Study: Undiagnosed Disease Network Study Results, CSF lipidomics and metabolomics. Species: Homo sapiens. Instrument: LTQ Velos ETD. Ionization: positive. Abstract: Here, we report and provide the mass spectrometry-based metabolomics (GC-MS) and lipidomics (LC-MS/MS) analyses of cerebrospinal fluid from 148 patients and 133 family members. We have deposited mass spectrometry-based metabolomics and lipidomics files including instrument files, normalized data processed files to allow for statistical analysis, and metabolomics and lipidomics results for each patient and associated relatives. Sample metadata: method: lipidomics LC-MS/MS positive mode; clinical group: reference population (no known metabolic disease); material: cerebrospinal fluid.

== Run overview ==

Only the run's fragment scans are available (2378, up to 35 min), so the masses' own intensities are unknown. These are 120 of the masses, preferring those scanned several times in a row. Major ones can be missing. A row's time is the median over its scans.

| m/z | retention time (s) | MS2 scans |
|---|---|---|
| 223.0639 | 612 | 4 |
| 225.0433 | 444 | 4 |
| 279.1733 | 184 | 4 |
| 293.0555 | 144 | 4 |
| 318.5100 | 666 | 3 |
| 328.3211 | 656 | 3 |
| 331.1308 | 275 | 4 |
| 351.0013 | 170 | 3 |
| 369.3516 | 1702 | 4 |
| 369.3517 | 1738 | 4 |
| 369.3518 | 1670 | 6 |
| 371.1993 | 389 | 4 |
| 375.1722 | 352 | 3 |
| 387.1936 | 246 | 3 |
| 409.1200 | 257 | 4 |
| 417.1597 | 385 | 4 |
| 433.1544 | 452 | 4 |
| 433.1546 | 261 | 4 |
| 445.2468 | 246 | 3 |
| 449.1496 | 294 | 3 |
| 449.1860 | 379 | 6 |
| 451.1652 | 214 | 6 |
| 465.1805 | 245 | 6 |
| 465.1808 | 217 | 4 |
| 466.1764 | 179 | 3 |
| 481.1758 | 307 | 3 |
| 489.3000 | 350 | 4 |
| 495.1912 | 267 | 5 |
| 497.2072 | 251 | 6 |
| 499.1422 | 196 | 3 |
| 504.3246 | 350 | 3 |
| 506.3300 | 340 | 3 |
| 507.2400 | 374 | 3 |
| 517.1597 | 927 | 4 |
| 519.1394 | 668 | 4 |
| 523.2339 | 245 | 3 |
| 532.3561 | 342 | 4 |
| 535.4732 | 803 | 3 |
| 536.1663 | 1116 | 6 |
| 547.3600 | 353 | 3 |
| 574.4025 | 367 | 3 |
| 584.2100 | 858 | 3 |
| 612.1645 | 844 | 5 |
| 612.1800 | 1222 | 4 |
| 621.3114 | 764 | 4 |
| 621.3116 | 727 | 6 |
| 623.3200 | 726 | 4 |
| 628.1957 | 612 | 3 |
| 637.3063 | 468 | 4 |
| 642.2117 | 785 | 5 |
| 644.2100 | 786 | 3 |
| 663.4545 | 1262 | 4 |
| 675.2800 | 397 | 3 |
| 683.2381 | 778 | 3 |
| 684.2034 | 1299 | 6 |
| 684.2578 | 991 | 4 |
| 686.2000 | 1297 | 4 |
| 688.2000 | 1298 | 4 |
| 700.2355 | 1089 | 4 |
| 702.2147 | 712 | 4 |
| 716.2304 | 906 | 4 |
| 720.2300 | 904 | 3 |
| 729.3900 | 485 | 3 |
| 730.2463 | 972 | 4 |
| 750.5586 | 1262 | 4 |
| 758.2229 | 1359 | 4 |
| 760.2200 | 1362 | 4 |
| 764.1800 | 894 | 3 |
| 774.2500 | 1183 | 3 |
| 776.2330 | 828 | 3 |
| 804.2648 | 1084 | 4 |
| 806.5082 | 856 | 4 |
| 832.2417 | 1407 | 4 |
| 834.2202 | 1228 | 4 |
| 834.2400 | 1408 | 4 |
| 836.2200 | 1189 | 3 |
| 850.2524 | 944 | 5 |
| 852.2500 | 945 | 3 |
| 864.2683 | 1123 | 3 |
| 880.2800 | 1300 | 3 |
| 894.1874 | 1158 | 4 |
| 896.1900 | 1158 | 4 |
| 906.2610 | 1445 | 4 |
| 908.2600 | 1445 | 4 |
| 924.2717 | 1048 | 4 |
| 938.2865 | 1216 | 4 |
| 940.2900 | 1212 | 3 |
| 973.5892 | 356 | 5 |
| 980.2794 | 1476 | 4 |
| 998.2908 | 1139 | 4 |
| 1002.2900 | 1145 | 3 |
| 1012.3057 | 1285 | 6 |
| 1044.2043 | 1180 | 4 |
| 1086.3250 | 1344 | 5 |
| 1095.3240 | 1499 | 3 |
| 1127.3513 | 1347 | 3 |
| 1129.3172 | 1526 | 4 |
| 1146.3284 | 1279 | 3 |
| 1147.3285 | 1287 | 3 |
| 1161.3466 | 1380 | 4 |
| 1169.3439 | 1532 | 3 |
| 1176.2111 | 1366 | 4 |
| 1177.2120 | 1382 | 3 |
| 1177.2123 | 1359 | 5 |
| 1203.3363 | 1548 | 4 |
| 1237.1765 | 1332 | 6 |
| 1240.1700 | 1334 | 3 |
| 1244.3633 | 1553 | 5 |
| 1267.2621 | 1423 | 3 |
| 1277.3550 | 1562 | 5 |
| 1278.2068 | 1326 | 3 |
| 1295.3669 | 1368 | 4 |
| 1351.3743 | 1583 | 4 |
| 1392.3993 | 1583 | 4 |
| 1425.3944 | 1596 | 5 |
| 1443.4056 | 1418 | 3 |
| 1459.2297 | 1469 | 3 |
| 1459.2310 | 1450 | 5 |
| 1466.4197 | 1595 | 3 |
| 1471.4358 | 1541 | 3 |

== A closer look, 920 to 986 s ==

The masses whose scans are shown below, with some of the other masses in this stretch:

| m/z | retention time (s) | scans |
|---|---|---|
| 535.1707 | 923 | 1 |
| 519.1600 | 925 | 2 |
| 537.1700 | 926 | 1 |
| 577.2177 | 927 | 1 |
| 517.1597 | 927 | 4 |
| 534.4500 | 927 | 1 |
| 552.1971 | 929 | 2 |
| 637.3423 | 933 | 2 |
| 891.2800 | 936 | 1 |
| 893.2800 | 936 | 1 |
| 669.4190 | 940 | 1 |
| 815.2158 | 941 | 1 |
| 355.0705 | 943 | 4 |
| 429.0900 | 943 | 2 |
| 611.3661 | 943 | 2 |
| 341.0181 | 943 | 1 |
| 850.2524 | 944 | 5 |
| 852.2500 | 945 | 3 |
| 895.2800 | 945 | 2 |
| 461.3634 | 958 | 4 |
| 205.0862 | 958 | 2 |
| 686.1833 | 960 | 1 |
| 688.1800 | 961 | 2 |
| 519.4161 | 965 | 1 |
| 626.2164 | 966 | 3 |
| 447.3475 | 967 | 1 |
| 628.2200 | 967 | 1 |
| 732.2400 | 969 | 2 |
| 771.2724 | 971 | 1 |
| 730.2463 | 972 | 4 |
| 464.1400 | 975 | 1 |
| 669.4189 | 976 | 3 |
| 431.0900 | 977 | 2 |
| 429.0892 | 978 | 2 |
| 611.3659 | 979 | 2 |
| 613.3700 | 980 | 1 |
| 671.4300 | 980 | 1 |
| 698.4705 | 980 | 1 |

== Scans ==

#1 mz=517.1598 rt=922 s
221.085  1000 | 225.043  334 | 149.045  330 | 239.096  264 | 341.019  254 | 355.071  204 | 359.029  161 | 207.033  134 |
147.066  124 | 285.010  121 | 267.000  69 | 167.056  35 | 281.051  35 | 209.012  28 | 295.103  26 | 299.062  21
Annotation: Reads as siloxane background ion.

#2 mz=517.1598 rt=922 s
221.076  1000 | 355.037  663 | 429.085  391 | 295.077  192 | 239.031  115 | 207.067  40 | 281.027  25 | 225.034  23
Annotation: Reads as siloxane background ion. This scan alone may not settle the call.

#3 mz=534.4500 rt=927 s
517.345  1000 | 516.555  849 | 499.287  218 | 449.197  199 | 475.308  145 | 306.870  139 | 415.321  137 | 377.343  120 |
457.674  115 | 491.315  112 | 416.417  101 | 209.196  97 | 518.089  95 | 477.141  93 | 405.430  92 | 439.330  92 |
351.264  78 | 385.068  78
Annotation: Best ion formula, uncertain: C33H60NO4+. This scan alone may not settle the call. Much of the strong signal is not assigned to this ion.

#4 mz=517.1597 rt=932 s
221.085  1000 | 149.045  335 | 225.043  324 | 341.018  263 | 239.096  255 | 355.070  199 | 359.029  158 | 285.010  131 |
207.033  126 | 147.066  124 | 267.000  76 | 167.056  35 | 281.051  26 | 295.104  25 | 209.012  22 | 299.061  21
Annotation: Reads as siloxane background ion.

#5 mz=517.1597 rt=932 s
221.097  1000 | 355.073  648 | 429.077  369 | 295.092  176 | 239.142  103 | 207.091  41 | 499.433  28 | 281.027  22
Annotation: Reads as siloxane background ion. This scan alone may not settle the call.

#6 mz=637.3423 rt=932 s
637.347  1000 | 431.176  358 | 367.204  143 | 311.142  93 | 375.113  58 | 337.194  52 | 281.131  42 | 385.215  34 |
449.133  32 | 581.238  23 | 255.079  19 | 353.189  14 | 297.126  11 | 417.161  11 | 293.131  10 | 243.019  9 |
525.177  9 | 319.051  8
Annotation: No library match. Formula candidates: C34H55O7P2+, score 0.45.

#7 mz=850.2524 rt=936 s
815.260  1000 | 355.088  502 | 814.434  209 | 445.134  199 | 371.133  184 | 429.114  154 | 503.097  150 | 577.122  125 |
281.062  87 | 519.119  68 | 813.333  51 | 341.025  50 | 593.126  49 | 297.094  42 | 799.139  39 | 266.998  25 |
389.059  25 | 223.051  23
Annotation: Reads as siloxane background ion. This scan alone may not settle the call.

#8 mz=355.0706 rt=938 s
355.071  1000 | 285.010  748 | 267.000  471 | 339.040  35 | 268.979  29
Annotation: Reads as siloxane background ion.

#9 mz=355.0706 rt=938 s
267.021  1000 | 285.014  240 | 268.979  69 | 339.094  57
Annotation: Reads as siloxane background ion. This scan alone may not settle the call.

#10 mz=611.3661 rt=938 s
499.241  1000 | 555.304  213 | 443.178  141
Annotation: Best ion formula, uncertain: C40H52O3P+. Likely class: Benzene and substituted derivatives.
Peak formulas, by exact mass:
- 555.304: C36H44O3P+
- 499.241: C32H36O3P+
- 443.178: C28H28O3P+
Chance of each structure for C40H51O3P [M+H]+:
- CC(C)(C)c1ccc(OP(Oc2ccc(-c3ccccc3)cc2)Oc2ccc(C(C)(C)C)cc2C(C)(C)C)c(C(C)(C)C)c1 (in silico): 0.10
- something else: 0.90

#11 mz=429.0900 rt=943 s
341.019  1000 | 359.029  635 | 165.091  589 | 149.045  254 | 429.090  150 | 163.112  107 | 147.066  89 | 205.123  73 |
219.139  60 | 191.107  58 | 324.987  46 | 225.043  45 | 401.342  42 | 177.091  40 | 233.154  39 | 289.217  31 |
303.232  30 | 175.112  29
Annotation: Reads as siloxane background ion.

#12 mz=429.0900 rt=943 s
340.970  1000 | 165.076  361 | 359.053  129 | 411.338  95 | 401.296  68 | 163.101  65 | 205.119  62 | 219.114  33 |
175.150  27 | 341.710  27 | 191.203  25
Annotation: Reads as siloxane background ion. This scan alone may not settle the call.

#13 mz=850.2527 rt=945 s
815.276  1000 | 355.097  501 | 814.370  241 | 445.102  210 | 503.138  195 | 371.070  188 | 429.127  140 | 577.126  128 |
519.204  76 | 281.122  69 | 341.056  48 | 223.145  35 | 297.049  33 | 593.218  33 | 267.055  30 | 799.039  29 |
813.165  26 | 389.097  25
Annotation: Reads as siloxane background ion. This scan alone may not settle the call.

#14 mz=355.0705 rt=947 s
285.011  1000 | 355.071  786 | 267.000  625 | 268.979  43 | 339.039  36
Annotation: Reads as siloxane background ion.

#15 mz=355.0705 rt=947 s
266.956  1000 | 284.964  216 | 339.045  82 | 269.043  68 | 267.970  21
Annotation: Reads as siloxane background ion. This scan alone may not settle the call.

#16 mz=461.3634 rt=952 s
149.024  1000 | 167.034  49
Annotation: Ion C29H49O4+, likely [M+H]+ of C29H48O4; structure open. Likely class: Benzene and substituted derivatives.
Peak formulas, by exact mass:
- 167.034: C8H7O4+
- 149.024: C8H5O3+
Chance of each structure for C29H48O4 [M+H]+:
- 1-O-decyl 2-O-undecyl benzene-1,2-dicarboxylate, CCCCCCCCCCCOC(=O)c1ccccc1C(=O)OCCCCCCCCCC: 0.25
- CCCCCCCCCCCCCCOC(=O)c1ccccc1C(=O)OC(C(C)C)C(C)C: 0.04
- 2-O-heptan-2-yl 1-O-tetradecyl benzene-1,2-dicarboxylate, CCCCCCCCCCCCCCOC(=O)c1ccccc1C(=O)OC(C)CCCCC: 0.03
- 1-O-decyl 2-O-(9-methyldecyl) benzene-1,2-dicarboxylate, CCCCCCCCCCOC(=O)c1ccccc1C(=O)OCCCCCCCCC(C)C: 0.03
- something else: 0.65

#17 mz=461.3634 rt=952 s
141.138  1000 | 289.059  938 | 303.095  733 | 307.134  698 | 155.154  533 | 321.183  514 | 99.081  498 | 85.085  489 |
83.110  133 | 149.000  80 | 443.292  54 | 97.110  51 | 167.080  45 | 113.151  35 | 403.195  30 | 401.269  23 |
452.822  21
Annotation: Composition C29H49O4+; not identified further. This scan alone may not settle the call. Much of the strong signal is not assigned to this ion.

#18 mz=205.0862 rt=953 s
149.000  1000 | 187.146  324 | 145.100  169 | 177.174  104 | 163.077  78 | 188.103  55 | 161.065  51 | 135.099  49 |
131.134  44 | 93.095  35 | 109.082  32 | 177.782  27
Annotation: Composition C12H13O3+; not identified further. This scan alone may not settle the call. Much of the strong signal is not assigned to this ion.

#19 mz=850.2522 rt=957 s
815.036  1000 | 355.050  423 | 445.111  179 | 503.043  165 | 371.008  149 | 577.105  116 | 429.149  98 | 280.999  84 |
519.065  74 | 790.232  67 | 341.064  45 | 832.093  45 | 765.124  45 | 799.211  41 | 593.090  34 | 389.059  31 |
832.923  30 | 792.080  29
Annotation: Reads as siloxane background ion. This scan alone may not settle the call.

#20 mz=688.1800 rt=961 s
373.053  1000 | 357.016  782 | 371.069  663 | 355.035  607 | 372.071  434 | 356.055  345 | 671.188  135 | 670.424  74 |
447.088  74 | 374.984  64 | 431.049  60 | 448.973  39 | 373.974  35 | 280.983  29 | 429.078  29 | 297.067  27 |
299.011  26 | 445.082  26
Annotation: Reads as siloxane background ion. This scan alone may not settle the call.

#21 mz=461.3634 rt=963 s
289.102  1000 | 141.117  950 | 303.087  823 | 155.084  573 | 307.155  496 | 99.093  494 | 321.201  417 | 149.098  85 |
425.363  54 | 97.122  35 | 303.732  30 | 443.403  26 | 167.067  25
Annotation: Composition C29H49O4+; not identified further. This scan alone may not settle the call. Much of the strong signal is not assigned to this ion.

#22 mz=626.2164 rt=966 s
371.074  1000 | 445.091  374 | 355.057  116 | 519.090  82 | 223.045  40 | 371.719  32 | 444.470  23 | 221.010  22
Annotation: Reads as siloxane background ion. This scan alone may not settle the call.

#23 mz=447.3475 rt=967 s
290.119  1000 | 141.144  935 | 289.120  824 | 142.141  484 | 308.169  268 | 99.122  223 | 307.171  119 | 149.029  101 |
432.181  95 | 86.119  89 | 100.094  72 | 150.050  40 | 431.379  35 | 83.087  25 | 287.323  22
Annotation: Best ion formula, uncertain: C28H47O4+. This scan alone may not settle the call. Much of the strong signal is not assigned to this ion.

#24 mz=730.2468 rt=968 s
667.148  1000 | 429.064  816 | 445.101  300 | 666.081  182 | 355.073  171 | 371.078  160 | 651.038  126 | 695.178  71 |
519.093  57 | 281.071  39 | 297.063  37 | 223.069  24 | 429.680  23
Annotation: Reads as siloxane background ion. This scan alone may not settle the call.

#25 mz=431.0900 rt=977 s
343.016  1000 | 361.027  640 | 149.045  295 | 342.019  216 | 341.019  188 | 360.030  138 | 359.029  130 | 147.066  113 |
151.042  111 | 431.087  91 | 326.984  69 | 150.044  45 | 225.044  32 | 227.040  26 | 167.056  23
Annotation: Reads as metal adduct ion.

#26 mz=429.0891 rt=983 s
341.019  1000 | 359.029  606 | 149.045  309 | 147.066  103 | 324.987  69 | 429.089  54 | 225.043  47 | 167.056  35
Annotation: Reads as siloxane background ion.

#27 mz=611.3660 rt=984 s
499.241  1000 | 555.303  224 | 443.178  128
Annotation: Best ion formula, uncertain: C40H52O3P+.
Peak formulas, by exact mass:
- 555.303: C36H44O3P+
- 499.241: C32H36O3P+
- 443.178: C28H28O3P+
Chance of each structure for C40H51O3P [M+H]+:
- CC(C)(C)c1ccc(OP(Oc2ccc(-c3ccccc3)cc2)Oc2ccc(C(C)(C)C)cc2C(C)(C)C)c(C(C)(C)C)c1 (in silico): 0.10
- something else: 0.90

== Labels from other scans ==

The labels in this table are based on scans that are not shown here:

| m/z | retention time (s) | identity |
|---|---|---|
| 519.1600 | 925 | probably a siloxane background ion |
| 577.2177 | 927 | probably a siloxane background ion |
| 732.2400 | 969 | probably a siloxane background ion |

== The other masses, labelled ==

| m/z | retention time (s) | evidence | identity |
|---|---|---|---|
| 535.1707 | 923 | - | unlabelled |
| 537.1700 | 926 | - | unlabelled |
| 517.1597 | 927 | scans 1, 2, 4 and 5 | probably a siloxane background ion |
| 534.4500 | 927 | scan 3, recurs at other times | tentatively C33H60NO4+ (the spectrum may be mixed) (perhaps background, or a peak's tail) |
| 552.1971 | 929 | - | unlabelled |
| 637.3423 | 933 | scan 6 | unlabelled |
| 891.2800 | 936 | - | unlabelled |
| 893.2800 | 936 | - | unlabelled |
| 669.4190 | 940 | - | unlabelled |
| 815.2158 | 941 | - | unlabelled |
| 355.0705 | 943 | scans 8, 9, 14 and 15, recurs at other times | probably a siloxane background ion (perhaps background, or a peak's tail) |
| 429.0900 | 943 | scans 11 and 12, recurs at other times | probably a siloxane background ion (perhaps background, or a peak's tail) |
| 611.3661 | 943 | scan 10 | tentatively C40H52O3P+ |
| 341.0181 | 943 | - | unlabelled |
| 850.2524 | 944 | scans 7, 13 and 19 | probably a siloxane background ion |
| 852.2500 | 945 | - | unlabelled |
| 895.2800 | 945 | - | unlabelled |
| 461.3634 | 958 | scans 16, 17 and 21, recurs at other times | probably C29H48O4 [M+H]+ (perhaps background, or a peak's tail) |
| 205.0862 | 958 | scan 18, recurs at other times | probably C12H13O3+ (the spectrum may be mixed) (perhaps background, or a peak's tail) |
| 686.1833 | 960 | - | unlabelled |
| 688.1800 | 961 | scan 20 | probably a siloxane background ion |
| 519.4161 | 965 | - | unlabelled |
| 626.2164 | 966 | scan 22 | probably a siloxane background ion |
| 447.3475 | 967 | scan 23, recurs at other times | tentatively C28H47O4+ (the spectrum may be mixed) (perhaps background, or a peak's tail) |
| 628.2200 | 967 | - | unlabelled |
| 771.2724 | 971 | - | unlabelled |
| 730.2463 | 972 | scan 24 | probably a siloxane background ion |
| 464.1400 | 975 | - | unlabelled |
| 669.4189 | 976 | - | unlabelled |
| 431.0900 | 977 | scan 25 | probably a metal adduct ion |
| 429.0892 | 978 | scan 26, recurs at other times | probably a siloxane background ion (perhaps background, or a peak's tail) |
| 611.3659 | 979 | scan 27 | tentatively C40H52O3P+ |
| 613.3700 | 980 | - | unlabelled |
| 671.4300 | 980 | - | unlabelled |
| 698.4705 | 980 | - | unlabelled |